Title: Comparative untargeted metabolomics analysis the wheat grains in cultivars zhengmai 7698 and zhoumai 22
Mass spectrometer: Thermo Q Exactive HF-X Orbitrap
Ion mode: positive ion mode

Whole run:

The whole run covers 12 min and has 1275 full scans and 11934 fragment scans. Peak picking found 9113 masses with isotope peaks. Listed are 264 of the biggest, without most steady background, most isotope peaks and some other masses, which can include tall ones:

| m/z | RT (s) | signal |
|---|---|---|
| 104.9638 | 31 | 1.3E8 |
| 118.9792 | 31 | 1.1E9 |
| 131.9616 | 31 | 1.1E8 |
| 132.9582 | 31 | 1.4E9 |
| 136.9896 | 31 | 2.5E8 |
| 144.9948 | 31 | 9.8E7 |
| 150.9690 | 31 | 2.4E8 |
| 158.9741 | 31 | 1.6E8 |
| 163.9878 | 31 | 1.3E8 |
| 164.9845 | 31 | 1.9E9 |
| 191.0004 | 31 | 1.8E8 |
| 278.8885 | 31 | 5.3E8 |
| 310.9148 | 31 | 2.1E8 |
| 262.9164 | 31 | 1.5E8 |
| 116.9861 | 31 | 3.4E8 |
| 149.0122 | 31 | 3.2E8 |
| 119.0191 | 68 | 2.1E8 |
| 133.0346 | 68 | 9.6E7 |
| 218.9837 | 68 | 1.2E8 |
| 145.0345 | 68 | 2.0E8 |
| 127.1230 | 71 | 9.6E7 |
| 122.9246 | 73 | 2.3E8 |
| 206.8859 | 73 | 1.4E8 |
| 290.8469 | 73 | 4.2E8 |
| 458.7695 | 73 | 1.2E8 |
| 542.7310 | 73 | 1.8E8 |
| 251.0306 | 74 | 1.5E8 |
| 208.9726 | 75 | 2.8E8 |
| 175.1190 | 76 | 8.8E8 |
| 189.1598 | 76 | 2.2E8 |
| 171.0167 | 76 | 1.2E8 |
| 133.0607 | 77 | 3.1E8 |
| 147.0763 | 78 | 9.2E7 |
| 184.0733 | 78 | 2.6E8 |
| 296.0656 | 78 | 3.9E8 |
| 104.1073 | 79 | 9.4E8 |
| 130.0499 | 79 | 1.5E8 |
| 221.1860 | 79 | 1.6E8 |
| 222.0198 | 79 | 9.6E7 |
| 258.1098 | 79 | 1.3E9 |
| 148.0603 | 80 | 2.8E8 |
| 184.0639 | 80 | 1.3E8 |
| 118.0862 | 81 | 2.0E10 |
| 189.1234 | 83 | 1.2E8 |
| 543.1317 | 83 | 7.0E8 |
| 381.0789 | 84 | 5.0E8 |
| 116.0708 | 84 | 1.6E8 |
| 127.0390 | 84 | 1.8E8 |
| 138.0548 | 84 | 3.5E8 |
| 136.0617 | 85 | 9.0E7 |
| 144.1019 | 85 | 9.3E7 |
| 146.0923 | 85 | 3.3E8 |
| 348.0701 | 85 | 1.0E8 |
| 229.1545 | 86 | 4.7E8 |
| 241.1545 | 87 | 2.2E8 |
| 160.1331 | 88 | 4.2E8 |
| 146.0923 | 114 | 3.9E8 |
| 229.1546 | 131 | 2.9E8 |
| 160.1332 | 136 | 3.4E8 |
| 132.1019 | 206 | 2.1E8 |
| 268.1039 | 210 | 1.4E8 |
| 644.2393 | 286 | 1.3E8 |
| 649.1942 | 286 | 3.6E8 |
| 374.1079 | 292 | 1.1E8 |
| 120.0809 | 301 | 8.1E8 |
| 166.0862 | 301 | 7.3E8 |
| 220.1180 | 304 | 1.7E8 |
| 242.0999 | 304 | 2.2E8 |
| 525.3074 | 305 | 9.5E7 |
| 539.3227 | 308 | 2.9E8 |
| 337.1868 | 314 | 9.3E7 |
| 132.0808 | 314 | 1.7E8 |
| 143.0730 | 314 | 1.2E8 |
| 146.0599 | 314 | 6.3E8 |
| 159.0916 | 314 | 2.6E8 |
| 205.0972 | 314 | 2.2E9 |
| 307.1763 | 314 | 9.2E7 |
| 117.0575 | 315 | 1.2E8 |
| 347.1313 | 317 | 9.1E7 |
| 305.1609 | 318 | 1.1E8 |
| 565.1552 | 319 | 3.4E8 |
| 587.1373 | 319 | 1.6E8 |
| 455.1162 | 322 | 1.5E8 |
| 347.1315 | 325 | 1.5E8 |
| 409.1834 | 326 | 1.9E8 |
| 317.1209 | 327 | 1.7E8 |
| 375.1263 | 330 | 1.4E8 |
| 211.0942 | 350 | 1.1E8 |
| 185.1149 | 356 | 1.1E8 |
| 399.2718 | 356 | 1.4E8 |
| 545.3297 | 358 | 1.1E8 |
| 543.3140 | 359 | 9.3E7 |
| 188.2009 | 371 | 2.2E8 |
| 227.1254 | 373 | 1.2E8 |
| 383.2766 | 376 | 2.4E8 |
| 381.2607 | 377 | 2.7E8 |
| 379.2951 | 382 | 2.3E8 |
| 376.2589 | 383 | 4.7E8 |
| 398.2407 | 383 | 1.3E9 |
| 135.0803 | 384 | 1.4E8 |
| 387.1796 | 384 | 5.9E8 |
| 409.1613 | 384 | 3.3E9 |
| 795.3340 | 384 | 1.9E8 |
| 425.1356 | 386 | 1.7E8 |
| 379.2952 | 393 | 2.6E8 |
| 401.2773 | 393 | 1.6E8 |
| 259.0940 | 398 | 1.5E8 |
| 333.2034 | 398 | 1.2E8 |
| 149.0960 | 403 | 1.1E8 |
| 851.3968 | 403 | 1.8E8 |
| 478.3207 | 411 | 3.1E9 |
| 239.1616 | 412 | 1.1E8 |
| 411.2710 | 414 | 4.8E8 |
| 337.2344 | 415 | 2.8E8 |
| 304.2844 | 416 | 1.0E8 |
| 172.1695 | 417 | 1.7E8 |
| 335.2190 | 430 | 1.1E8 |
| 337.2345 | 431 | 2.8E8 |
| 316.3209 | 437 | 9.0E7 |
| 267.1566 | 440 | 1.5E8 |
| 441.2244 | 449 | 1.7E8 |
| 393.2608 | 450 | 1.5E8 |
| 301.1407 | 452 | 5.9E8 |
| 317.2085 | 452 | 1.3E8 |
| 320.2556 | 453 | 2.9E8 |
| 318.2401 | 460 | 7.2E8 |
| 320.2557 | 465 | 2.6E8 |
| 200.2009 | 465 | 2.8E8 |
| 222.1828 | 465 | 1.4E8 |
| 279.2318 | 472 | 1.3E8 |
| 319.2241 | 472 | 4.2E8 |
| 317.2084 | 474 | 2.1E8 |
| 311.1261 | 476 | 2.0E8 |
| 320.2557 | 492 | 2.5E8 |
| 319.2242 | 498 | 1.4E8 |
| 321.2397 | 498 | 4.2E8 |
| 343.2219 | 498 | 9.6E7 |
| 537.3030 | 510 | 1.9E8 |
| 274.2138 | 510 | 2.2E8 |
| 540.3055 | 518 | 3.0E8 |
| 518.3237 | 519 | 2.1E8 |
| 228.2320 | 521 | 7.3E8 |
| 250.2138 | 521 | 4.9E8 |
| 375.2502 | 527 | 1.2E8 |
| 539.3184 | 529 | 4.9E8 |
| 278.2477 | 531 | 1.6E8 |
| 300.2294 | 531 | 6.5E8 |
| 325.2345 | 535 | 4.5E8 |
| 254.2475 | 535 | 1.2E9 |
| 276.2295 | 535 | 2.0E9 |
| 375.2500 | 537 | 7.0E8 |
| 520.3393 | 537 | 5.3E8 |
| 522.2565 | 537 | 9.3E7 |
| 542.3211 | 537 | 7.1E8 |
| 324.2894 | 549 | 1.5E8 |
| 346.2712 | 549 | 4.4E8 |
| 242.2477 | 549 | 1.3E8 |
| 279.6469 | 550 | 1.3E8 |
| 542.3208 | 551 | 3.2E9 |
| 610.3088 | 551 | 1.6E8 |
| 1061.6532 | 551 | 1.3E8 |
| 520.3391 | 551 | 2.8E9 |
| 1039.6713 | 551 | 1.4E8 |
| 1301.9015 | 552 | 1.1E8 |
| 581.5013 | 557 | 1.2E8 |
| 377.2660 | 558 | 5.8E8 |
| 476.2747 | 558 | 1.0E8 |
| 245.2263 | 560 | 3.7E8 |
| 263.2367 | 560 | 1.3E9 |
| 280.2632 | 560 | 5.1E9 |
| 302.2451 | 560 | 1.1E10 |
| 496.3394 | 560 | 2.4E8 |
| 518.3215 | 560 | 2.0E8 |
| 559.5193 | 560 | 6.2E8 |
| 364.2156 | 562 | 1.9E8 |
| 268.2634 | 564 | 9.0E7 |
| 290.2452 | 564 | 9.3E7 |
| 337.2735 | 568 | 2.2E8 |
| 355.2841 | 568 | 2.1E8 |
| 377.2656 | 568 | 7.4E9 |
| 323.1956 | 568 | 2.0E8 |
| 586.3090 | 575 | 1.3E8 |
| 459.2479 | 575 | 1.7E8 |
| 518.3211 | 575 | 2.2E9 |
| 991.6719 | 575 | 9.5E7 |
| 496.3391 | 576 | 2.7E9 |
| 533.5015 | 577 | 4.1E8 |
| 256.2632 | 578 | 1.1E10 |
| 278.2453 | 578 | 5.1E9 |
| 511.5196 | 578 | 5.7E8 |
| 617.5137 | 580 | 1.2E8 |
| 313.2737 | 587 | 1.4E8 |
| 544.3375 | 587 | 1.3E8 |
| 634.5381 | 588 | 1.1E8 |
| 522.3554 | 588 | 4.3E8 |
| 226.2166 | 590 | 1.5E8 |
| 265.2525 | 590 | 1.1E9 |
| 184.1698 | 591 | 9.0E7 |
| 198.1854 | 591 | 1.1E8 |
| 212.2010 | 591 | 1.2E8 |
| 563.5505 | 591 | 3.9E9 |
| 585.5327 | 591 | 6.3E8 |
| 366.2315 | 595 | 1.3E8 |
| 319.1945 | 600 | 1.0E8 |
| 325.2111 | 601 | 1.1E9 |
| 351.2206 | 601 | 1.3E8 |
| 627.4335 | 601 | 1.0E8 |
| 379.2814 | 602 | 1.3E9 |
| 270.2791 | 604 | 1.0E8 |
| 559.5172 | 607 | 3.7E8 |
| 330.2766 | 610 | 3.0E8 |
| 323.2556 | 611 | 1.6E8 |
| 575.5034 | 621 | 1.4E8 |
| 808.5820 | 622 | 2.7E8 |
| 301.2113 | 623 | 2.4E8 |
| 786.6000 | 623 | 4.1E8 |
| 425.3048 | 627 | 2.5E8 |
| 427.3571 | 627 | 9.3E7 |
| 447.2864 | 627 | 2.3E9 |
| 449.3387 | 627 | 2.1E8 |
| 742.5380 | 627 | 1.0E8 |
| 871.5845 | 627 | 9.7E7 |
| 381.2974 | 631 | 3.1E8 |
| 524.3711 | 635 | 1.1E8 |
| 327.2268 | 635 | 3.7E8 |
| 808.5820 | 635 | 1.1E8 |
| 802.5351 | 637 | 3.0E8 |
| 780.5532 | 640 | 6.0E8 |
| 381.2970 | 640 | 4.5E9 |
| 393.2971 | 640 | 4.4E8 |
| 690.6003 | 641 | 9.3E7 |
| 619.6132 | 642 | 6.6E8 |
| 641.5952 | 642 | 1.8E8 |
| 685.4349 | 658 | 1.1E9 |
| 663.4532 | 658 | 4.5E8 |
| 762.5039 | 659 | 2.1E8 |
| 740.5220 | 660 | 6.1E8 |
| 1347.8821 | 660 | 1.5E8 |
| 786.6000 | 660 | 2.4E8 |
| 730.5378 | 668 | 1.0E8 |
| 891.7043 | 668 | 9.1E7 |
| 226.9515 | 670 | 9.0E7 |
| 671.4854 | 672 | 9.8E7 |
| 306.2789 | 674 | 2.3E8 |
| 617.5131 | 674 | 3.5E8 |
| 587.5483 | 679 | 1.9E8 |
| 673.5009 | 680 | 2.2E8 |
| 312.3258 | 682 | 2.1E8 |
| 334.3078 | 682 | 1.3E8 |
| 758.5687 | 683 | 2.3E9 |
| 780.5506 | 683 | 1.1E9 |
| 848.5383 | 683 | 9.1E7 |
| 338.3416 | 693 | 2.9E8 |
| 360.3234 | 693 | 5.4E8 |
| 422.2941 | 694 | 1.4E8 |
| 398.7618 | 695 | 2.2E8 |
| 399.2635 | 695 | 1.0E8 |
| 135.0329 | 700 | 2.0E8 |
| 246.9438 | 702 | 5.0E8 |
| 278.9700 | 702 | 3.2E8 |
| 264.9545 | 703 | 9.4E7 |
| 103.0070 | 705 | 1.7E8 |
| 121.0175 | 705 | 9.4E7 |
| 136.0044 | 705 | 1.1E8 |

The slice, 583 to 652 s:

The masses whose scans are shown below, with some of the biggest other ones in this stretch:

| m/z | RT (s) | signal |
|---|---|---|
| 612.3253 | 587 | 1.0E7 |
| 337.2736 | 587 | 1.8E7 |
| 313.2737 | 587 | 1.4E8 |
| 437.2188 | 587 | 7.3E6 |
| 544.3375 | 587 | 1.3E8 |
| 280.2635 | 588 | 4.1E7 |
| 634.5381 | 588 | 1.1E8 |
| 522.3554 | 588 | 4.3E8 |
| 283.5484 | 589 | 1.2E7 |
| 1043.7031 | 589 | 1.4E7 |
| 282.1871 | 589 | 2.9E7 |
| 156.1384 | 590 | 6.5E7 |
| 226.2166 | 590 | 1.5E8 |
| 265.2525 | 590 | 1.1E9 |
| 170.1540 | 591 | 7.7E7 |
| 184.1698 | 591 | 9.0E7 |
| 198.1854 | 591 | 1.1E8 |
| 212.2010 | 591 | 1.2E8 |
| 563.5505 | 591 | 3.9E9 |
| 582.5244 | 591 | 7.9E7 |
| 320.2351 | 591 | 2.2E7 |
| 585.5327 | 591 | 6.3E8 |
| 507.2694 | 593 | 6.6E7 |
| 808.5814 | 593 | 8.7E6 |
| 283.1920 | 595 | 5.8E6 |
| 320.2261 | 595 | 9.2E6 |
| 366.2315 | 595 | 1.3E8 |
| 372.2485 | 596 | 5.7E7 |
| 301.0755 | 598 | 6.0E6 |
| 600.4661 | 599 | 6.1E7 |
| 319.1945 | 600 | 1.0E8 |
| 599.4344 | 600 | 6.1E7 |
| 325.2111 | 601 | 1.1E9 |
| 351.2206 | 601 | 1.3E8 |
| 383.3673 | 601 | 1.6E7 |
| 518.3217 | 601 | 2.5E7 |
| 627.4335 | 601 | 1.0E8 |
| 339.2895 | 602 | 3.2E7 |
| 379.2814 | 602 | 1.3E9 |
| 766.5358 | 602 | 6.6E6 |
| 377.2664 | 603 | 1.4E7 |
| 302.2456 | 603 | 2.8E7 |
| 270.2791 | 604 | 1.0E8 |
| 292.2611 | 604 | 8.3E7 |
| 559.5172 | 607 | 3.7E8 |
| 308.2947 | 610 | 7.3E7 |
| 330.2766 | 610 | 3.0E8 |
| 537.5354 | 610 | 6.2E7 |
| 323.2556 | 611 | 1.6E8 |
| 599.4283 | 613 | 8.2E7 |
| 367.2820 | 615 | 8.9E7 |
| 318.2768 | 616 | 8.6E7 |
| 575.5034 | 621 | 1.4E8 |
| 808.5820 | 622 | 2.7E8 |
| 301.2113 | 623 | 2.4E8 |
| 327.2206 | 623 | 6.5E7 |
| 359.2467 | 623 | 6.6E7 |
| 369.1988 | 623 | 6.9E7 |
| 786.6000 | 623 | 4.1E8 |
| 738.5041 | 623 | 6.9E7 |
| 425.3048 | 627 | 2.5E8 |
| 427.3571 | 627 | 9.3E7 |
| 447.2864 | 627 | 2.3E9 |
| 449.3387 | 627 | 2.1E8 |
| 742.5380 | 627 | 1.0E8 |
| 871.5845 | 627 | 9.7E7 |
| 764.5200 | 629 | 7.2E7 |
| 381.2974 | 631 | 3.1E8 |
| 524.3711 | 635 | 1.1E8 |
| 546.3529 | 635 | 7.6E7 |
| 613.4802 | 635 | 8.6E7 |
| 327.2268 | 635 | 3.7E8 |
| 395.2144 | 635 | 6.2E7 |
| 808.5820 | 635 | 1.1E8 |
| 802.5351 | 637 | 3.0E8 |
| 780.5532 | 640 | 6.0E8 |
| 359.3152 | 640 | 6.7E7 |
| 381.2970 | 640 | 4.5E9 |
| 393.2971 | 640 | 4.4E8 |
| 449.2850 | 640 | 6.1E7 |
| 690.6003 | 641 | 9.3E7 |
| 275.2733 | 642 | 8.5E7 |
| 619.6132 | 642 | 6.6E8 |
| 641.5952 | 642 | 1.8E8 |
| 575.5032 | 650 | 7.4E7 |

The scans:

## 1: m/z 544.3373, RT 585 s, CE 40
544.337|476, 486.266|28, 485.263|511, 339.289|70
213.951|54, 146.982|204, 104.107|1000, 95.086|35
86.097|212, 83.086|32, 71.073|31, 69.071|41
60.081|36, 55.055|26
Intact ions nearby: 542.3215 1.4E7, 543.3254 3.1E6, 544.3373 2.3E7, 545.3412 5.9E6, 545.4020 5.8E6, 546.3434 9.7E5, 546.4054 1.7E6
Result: [M+Na]+ of LPC 18:1, C26H52NO7P; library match, given at the level the spectrum supports. Double-bond position and branching are not determined. Compound class: lysophosphatidylcholine.
Assigned peaks: m/z 83.086 C6H11+; m/z 86.097 C5H12N+; m/z 95.086 C7H11+; m/z 104.107 C5H14NO+; m/z 146.982 C2H5NaO4P+; m/z 544.337 precursor

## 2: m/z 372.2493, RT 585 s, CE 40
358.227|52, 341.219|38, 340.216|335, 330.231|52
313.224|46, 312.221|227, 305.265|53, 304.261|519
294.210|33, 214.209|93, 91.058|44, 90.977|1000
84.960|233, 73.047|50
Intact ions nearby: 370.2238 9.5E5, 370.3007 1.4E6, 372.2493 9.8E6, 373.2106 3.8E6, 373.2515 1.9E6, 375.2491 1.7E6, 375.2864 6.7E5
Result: Best ion formula, uncertain: C18H34N3O5+. The call may need more than this one scan. Much of the strong signal is not assigned to this ion.

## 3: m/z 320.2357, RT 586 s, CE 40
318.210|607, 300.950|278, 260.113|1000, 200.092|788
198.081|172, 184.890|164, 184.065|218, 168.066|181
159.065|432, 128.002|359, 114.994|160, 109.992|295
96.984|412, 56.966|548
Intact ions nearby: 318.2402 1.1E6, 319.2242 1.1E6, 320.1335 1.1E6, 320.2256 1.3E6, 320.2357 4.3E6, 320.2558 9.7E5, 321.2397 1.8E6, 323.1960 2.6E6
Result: Unassigned.

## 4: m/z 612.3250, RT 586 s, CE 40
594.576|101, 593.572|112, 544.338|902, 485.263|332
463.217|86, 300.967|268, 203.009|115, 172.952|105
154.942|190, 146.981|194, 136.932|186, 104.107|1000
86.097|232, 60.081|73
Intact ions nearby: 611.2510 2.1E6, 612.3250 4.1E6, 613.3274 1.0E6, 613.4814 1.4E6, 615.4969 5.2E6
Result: By mass alone: 104.107 C5H14NO+, 86.097 C5H12N+, 60.081 C3H10N+. Possible markers: 104.107 (choline), 86.097 (leucine or isoleucine immonium).

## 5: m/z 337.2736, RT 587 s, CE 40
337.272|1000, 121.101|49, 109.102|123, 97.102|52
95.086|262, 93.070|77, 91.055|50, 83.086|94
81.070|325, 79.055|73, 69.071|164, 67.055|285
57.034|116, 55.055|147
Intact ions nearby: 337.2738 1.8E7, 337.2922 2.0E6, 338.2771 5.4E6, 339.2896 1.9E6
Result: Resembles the [M+H-H2O]+ spectrum of MG 18:1 (m/z 339.2894); the precursor differs by -H2. Ion formula C21H37O3+. The scaffold is a hypothesis.
Assigned peaks: m/z 55.055 C4H7+; m/z 57.034 C3H5O+; m/z 67.055 C5H7+; m/z 69.071 C5H9+; m/z 79.055 C6H7+; m/z 81.070 C6H9+; m/z 83.086 C6H11+; m/z 91.055 C7H7+; m/z 93.070 C7H9+; m/z 95.086 C7H11+; m/z 97.102 C7H13+; m/z 109.102 C8H13+; m/z 121.101 C9H13+; m/z 337.272 precursor

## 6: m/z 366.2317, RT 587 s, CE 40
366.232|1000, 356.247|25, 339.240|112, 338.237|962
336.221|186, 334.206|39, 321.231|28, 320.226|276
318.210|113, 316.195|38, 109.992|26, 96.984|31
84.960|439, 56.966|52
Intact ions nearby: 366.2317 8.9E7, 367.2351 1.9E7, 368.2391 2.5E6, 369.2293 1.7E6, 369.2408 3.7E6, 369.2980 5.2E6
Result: Precursor loses CH2O to 336.221, CH2O2 to 320.226.

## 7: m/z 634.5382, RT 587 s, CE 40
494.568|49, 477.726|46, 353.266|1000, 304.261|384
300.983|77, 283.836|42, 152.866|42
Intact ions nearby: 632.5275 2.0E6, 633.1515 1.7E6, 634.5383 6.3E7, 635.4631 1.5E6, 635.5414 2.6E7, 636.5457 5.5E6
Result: Formula candidates: C37H73NNaO5+ 0.08.

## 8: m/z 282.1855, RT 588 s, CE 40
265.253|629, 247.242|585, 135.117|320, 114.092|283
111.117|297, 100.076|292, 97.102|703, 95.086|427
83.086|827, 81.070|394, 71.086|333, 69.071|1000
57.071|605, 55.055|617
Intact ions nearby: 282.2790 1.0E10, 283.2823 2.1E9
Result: Best ion formula, uncertain: C19H24NO+. The call may need more than this one scan. The spectrum may be mixed.
Assigned peaks: m/z 55.055 C4H7+; m/z 57.071 C4H9+; m/z 69.071 C5H9+; m/z 71.086 C5H11+; m/z 81.070 C6H9+; m/z 83.086 C6H11+; m/z 95.086 C7H11+; m/z 97.102 C7H13+; m/z 100.076 C5H10NO+; m/z 111.117 C8H15+; m/z 114.092 C6H12NO+; m/z 135.117 C10H15+

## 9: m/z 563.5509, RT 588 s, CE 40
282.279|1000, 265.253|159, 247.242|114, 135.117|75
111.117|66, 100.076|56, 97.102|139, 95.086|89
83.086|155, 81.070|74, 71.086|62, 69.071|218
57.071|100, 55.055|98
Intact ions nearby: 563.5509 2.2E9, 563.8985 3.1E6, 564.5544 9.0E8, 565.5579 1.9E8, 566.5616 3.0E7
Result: The ion is C36H71N2O2+. Class: Fatty Acyls.
Assigned peaks: m/z 55.055 C4H7+; m/z 57.071 C4H9+; m/z 69.071 C5H9+; m/z 71.086 C5H11+; m/z 81.070 C6H9+; m/z 83.086 C6H11+; m/z 95.086 C7H11+; m/z 97.102 C7H13+; m/z 100.076 C5H10NO+; m/z 111.117 C8H15+; m/z 135.117 C10H15+; m/z 247.242 C18H31+; m/z 265.253 C18H33O+; m/z 282.279 C18H36NO+

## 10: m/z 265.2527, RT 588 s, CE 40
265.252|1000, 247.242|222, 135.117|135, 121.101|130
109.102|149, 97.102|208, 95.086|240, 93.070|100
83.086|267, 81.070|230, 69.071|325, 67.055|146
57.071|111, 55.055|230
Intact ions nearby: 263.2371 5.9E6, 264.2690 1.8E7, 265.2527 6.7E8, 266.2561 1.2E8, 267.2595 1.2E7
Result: Appears at about the same time as scan 9, whose fragments include this mass, so it may be a piece broken off in the ion source. Without that clue: The ion is C18H33O+. Class: Fatty Acyls.
Assigned peaks: m/z 55.055 C4H7+; m/z 57.071 C4H9+; m/z 67.055 C5H7+; m/z 69.071 C5H9+; m/z 81.070 C6H9+; m/z 83.086 C6H11+; m/z 93.070 C7H9+; m/z 95.086 C7H11+; m/z 97.102 C7H13+; m/z 109.102 C8H13+; m/z 121.101 C9H13+; m/z 135.117 C10H15+; m/z 247.242 C18H31+; m/z 265.252 precursor

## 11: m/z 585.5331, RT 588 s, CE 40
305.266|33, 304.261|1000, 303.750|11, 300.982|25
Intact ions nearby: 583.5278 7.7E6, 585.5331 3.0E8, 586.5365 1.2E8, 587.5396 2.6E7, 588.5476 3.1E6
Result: Best ion formula, uncertain: C36H70N2NaO2+.
Assigned peaks: m/z 304.261 C18H35NNaO+

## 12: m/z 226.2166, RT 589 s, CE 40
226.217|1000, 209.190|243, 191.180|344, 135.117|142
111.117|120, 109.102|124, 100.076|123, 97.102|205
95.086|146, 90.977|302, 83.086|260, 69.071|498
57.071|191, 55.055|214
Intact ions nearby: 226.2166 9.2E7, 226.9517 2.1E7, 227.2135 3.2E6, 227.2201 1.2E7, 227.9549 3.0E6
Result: The ion is C14H28NO+. Class: Fatty Acyls.
Assigned peaks: m/z 55.055 C4H7+; m/z 57.071 C4H9+; m/z 69.071 C5H9+; m/z 83.086 C6H11+; m/z 95.086 C7H11+; m/z 97.102 C7H13+; m/z 100.076 C5H10NO+; m/z 109.102 C8H13+; m/z 111.117 C8H15+; m/z 191.180 C14H23+; m/z 209.190 C14H25O+; m/z 226.217 precursor

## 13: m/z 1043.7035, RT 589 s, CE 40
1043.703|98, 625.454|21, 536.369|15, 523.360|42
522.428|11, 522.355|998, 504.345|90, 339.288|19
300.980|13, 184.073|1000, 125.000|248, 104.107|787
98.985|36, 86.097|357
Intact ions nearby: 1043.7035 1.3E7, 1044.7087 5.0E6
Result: Comes out with scan 1, and together they fit one molecule, C26H52NO7P, as [M+Na]+ there and [2M+H]+ here. So this ion is probably C52H105N2O14P2+.
Assigned peaks: m/z 86.097 C5H12N+; m/z 104.107 C5H14NO+; m/z 125.000 C2H6O4P+; m/z 184.073 C5H15NO4P+; m/z 504.345 C26H51NO6P+; m/z 1043.703 precursor

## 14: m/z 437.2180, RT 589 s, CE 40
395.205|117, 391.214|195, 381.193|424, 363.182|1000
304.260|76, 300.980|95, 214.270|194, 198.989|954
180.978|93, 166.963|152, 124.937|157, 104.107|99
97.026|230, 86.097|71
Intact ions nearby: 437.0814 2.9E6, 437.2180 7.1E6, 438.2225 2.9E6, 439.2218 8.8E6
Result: Precursor loses CH2O2 to 391.214. By mass alone: 104.107 C5H14NO+, 86.097 C5H12N+.

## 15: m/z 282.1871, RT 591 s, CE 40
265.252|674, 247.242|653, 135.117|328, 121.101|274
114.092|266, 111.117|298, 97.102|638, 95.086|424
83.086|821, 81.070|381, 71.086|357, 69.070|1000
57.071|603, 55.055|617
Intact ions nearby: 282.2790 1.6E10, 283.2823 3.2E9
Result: By mass alone: 135.117 C10H15+, 121.101 C9H13+, 114.092 C6H12NO+, 111.117 C8H15+, 97.102 C7H13+, 95.086 C7H11+, 83.086 C6H11+, 81.070 C6H9+, 71.086 C5H11+, 69.070 C5H9+, 57.071 C4H9+, 55.055 C4H7+. The spectrum may be mixed.

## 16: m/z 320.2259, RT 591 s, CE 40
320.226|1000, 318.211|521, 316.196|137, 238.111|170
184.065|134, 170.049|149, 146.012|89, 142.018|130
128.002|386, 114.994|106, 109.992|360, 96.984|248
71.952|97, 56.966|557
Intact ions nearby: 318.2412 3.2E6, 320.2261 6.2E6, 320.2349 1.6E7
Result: Likely calcium adduct ion: CaC18H34NO+. The spectrum may be mixed.

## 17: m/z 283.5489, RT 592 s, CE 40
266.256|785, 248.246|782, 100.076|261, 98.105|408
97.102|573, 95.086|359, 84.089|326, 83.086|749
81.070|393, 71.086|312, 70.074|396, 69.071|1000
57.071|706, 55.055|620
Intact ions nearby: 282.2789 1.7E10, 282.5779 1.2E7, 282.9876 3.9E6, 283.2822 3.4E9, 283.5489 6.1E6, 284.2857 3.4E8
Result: By mass alone: 83.086 C6H11+, 81.070 C6H9+, 71.086 C5H11+, 69.071 C5H9+, 57.071 C4H9+, 55.055 C4H7+. The spectrum may be mixed.

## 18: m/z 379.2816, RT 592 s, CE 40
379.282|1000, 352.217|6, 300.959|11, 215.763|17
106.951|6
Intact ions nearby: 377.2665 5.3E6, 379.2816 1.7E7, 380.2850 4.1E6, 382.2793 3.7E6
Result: The ion is C21H40NaO4+. This ion alone may not settle the call.

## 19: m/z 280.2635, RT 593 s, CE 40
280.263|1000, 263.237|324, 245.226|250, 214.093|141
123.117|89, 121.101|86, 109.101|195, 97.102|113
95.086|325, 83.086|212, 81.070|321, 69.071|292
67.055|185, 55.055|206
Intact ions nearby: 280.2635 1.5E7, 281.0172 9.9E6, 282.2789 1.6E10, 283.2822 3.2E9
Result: Tentatively the lipid FA 18:2 amide (C18H33NO, [M+H]+).
Assigned peaks: m/z 55.055 C4H7+; m/z 67.055 C5H7+; m/z 69.071 C5H9+; m/z 81.070 C6H9+; m/z 83.086 C6H11+; m/z 95.086 C7H11+; m/z 97.102 C7H13+; m/z 109.101 C8H13+; m/z 121.101 C9H13+; m/z 123.117 C9H15+; m/z 245.226 C18H29+; m/z 263.237 C18H31O+; m/z 280.263 precursor

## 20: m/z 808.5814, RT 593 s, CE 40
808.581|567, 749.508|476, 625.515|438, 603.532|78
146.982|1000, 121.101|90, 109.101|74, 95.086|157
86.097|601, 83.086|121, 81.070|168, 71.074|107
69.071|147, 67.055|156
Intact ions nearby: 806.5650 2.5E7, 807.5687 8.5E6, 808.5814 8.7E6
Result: Best ion formula, uncertain: C44H84NNaO8P+. Class: Glycerophospholipids.
Assigned peaks: m/z 67.055 C5H7+; m/z 69.071 C5H9+; m/z 81.070 C6H9+; m/z 83.086 C6H11+; m/z 86.097 C5H12N+; m/z 95.086 C7H11+; m/z 109.101 C8H13+; m/z 121.101 C9H13+; m/z 146.982 C2H5NaO4P+; m/z 603.532 C37H72NaO4+; m/z 808.581 precursor

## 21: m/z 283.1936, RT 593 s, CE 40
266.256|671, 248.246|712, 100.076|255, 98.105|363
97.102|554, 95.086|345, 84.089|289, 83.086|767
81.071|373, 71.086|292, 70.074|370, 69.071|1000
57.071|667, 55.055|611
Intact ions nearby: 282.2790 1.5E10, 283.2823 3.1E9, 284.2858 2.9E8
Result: By mass alone: 97.102 C7H13+, 95.086 C7H11+, 83.086 C6H11+, 81.071 C6H9+, 71.086 C5H11+, 69.071 C5H9+, 57.071 C4H9+, 55.055 C4H7+. The spectrum may be mixed.

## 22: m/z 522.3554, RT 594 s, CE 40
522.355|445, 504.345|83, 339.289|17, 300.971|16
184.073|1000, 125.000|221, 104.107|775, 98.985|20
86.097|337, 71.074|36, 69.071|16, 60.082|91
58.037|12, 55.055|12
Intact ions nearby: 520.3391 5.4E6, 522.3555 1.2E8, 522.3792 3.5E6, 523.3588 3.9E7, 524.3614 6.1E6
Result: Appears at about the same time as scan 1, and the two masses fit one molecule, C26H52NO7P, as [M+Na]+ there and [M+H]+ here. [M+H]+ of LPC 18:1, C26H52NO7P (rule-based lipid annotation).
Assigned peaks: m/z 60.082 C3H10N+; m/z 86.097 C5H12N+; m/z 104.107 C5H14NO+; m/z 125.000 C2H6O4P+; m/z 184.073 C5H15NO4P+; m/z 504.345 C26H51NO6P+; m/z 522.355 precursor

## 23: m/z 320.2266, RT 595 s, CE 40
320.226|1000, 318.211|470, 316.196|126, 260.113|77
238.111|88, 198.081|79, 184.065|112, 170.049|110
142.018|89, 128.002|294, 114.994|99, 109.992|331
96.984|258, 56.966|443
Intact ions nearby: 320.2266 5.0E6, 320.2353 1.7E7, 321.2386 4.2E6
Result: Likely calcium adduct ion: CaC18H34NO+. The spectrum may be mixed.

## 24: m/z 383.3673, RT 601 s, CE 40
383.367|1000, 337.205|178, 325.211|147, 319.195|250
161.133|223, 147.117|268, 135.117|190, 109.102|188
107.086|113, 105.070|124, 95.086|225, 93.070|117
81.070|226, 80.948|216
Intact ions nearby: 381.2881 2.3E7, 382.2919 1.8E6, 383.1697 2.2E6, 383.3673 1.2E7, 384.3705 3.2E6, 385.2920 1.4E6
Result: The ion is C28H47+. Class: Steroids and steroid derivatives.
Possible structures (probability): 26% Campesterol, CC(C)C(C)CCC(C)C1CCC2C3CC=C4CC(O)CCC4(C)C3CCC12C as [M+H-H2O]+; 4% 6alpha-hydroxycampestanol, CC(C)C(C)CCC(C)C1CCC2C3CC(O)C4CC(O)CCC4(C)C3CCC12C as [M+H-2H2O]+; 70% other
Assigned peaks: m/z 81.070 C6H9+; m/z 93.070 C7H9+; m/z 95.086 C7H11+; m/z 105.070 C8H9+; m/z 107.086 C8H11+; m/z 109.102 C8H13+; m/z 135.117 C10H15+; m/z 147.117 C11H15+; m/z 161.133 C12H17+; m/z 383.367 precursor

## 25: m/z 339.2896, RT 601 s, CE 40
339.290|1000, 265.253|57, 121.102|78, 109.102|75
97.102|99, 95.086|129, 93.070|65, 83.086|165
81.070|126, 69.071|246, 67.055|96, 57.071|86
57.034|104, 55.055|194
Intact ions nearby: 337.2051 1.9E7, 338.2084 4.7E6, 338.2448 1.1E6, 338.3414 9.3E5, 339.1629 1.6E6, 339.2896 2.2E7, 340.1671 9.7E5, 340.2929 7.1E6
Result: The ion is C21H39O3+. Class: Glycerolipids. May be an in-source fragment.
Assigned peaks: m/z 55.055 C4H7+; m/z 57.034 C3H5O+; m/z 57.071 C4H9+; m/z 67.055 C5H7+; m/z 69.071 C5H9+; m/z 81.070 C6H9+; m/z 83.086 C6H11+; m/z 93.070 C7H9+; m/z 95.086 C7H11+; m/z 97.102 C7H13+; m/z 109.102 C8H13+; m/z 121.102 C9H13+; m/z 265.253 C18H33O+; m/z 339.290 precursor

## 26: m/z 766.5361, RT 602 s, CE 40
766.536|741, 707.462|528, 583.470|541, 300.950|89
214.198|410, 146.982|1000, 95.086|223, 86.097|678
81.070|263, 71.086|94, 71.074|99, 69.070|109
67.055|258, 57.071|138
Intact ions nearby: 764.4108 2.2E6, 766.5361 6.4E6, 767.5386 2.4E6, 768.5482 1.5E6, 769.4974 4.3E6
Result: C41H78NNaO8P+; most likely C41H78NO8P as [M+Na]+. No structure assigned. Class: Glycerophospholipids.
Assigned peaks: m/z 57.071 C4H9+; m/z 67.055 C5H7+; m/z 69.070 C5H9+; m/z 71.086 C5H11+; m/z 81.070 C6H9+; m/z 86.097 C5H12N+; m/z 95.086 C7H11+; m/z 146.982 C2H5NaO4P+; m/z 707.462 C38H69NaO8P+; m/z 766.536 precursor

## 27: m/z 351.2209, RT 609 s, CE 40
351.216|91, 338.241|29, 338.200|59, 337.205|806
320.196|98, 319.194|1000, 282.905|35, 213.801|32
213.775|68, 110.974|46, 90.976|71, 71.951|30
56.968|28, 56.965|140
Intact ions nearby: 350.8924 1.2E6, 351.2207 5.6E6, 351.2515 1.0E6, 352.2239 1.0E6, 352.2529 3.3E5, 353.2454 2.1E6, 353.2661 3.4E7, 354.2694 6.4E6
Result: Formula candidates: C17H35O5S+ 0.16.

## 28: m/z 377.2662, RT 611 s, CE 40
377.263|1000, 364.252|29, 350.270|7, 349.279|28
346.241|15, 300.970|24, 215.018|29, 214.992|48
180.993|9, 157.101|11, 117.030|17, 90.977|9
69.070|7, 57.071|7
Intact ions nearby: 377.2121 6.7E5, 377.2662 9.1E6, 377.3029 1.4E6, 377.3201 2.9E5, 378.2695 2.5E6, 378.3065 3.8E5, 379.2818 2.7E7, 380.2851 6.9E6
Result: By mass alone: 69.070 C5H9+, 57.071 C4H9+.

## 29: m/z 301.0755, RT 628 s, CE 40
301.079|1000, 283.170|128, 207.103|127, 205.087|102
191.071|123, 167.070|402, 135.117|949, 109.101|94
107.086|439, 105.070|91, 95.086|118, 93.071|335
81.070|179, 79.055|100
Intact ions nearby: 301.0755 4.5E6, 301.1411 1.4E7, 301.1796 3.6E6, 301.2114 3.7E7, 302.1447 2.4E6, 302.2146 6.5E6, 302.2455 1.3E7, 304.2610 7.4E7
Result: By mass alone: 135.117 C10H15+, 109.101 C8H13+, 107.086 C8H11+, 105.070 C8H9+, 95.086 C7H11+, 93.071 C7H9+, 81.070 C6H9+, 79.055 C6H7+. The spectrum may be mixed.

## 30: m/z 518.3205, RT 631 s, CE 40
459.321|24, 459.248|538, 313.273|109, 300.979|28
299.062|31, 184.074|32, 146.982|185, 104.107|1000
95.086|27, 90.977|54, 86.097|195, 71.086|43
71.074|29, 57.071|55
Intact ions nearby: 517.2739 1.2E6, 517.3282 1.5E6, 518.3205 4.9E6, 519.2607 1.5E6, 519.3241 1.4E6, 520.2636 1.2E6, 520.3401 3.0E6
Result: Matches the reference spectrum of LPC 16:0: C24H50NO7P, ion [M+Na]+. The spectrum gives chain length, not branching or attachment site. Belongs to lysophosphatidylcholine.
Assigned peaks: m/z 86.097 C5H12N+; m/z 95.086 C7H11+; m/z 104.107 C5H14NO+; m/z 146.982 C2H5NaO4P+; m/z 459.248 C21H41NaO7P+

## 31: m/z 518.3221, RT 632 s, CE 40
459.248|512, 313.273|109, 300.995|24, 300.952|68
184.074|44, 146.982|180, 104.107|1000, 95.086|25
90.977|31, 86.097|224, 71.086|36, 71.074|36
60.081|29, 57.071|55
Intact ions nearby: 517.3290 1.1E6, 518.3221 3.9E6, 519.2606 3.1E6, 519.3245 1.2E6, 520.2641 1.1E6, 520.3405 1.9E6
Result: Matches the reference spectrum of LPC 16:0: C24H50NO7P, ion [M+Na]+. (lysophosphatidylcholine).
Assigned peaks: m/z 57.071 C4H9+; m/z 60.081 C3H10N+; m/z 71.086 C5H11+; m/z 86.097 C5H12N+; m/z 95.086 C7H11+; m/z 104.107 C5H14NO+; m/z 146.982 C2H5NaO4P+; m/z 459.248 C21H41NaO7P+

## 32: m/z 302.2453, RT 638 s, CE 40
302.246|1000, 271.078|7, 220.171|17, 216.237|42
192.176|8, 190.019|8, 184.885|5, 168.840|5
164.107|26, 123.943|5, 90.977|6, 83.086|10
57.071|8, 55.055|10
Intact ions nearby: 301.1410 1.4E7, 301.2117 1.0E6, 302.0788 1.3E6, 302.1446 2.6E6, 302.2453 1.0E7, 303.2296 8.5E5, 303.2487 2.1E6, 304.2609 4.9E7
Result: The ion is C18H33NNaO+. This ion alone may not settle the call.

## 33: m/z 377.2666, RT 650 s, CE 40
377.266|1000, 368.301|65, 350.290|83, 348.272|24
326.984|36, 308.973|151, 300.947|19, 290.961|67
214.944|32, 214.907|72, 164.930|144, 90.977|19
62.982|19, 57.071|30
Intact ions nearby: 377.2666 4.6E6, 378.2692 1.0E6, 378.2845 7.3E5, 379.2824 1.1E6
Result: By mass alone: 57.071 C4H9+.

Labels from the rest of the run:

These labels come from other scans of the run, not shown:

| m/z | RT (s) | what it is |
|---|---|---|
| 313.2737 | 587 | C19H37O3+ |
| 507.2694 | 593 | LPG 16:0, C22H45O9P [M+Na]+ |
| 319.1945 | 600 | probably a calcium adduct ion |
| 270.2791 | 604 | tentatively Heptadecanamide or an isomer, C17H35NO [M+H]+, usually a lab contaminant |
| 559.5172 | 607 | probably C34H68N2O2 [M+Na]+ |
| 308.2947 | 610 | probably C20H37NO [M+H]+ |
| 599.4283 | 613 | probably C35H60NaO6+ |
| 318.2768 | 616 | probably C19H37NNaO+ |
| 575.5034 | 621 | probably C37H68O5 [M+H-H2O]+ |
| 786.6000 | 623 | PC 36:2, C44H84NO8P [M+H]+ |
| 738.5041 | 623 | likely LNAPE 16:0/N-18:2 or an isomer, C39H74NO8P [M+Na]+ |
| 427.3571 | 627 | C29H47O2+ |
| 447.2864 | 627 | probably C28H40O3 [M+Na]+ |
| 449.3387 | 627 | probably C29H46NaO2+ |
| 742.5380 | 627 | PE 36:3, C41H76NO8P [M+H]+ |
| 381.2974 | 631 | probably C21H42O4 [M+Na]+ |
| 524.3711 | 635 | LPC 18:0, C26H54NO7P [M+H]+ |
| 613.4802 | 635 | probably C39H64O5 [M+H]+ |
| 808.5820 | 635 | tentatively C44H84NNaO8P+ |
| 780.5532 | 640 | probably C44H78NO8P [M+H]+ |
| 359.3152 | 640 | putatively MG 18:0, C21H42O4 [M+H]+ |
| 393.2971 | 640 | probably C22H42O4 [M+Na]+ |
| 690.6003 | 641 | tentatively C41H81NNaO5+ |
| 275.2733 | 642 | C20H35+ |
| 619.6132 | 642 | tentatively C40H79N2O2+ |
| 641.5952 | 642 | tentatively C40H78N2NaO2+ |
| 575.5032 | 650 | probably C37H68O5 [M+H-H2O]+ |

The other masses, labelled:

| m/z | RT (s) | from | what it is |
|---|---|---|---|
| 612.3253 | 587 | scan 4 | not assigned |
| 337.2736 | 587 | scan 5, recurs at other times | C21H37O3+ (perhaps background, or a peak's tail) |
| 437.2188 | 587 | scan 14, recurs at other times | not assigned (perhaps background, or a peak's tail) |
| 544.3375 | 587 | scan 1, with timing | probably [M+Na]+ of the molecule that gives 522.3554 (LPC 18:1) |
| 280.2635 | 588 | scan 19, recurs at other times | tentatively FA 18:2 amide, C18H33NO [M+H]+ (perhaps background, or a peak's tail) |
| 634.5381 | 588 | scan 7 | not assigned |
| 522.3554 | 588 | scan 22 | LPC 18:1, C26H52NO7P [M+H]+ |
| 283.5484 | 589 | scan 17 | not assigned |
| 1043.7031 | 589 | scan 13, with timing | probably [2M+H]+ of the molecule that gives 522.3554 (LPC 18:1) |
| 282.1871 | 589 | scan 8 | tentatively C19H24NO+ (the spectrum may be mixed) |
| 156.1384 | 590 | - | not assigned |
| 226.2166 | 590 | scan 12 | C14H28NO+ |
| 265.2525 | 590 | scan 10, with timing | C18H33O+, probably an in-source fragment of the molecule that gives 563.5505 (C36H71N2O2+) |
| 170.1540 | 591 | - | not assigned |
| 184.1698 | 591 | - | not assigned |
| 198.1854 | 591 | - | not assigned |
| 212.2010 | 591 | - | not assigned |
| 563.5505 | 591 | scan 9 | C36H71N2O2+ |
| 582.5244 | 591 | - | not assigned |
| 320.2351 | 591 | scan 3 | not assigned |
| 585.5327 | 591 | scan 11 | tentatively C36H70N2NaO2+ |
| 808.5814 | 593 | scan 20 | tentatively C44H84NNaO8P+ |
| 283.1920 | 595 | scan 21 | not assigned |
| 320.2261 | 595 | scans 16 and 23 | probably a calcium adduct ion |
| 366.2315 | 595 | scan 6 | not assigned |
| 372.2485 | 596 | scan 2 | tentatively C18H34N3O5+ (the spectrum may be mixed) |
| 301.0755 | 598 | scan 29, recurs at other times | not assigned (perhaps background, or a peak's tail) |
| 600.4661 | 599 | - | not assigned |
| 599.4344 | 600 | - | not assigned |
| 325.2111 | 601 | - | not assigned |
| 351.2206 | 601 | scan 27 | not assigned |
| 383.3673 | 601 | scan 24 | C28H47+ |
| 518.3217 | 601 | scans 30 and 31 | putatively LPC 16:0, C24H50NO7P [M+Na]+ |
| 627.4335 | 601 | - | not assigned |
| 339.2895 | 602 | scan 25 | C21H39O3+ |
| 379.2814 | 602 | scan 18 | probably C21H40NaO4+ |
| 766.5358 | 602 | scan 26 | probably C41H78NO8P [M+Na]+ |
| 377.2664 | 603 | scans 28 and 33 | not assigned |
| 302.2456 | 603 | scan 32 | probably C18H33NNaO+ |
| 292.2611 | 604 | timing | probably [M+Na]+ of the molecule that gives 270.2791 (tentatively Heptadecanamide or an isomer), usually a lab contaminant |
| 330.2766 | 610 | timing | probably [M+Na]+ of the molecule that gives 308.2947 (C20H37NO) |
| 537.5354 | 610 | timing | probably [M+H]+ of the molecule that gives 559.5172 (C34H68N2O2) |
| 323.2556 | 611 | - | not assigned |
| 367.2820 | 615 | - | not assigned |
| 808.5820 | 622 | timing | probably [M+Na]+ of the molecule that gives 786.6000 (PC 36:2) |
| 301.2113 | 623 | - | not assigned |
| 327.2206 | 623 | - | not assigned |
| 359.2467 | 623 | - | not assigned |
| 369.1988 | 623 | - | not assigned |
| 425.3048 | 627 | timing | probably [M+H]+ of the molecule that gives 447.2864 (C28H40O3) |
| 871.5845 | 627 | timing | probably [2M+Na]+ of the molecule that gives 447.2864 (C28H40O3) |
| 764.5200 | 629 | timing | probably [M+Na]+ of the molecule that gives 742.5380 (PE 36:3) |
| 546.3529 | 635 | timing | probably [M+Na]+ of the molecule that gives 524.3711 (LPC 18:0) |
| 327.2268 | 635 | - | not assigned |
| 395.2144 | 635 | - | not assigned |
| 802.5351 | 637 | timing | probably [M+Na]+ of the molecule that gives 780.5532 (C44H78NO8P) |
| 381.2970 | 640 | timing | probably [M+Na]+ of the molecule that gives 359.3152 (putatively MG 18:0) |
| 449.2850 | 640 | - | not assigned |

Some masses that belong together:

- At 588 s, 3 masses probably come from one molecule, LPC 18:1 (C26H52NO7P): 522.3554 [M+H]+, 544.3375 [M+Na]+ and 1043.7031 [2M+H]+.
- At 604 s, 2 masses probably come from one molecule, tentatively Heptadecanamide or an isomer (C17H35NO), usually a lab contaminant: 270.2791 [M+H]+ and 292.2611 [M+Na]+.
- At 607 s, 2 masses probably come from one molecule, C34H68N2O2: 559.5172 [M+Na]+ and 537.5354 [M+H]+.
- At 610 s, 2 masses probably come from one molecule, C20H37NO: 308.2947 [M+H]+ and 330.2766 [M+Na]+.
- At 623 s, 2 masses probably come from one molecule, PC 36:2 (C44H84NO8P): 786.6000 [M+H]+ and 808.5820 [M+Na]+.
- At 627 s, 2 masses probably come from one molecule, PE 36:3 (C41H76NO8P): 742.5380 [M+H]+ and 764.5200 [M+Na]+.
- At 627 s, 3 masses probably come from one molecule, C28H40O3: 447.2864 [M+Na]+, 425.3048 [M+H]+ and 871.5845 [2M+Na]+.
- At 635 s, 2 masses probably come from one molecule, LPC 18:0 (C26H54NO7P): 524.3711 [M+H]+ and 546.3529 [M+Na]+.
- At 640 s, 2 masses probably come from one molecule, C44H78NO8P: 780.5532 [M+H]+ and 802.5351 [M+Na]+.
- At 640 s, 2 masses probably come from one molecule, putatively MG 18:0 (C21H42O4): 359.3152 [M+H]+ and 381.2970 [M+Na]+.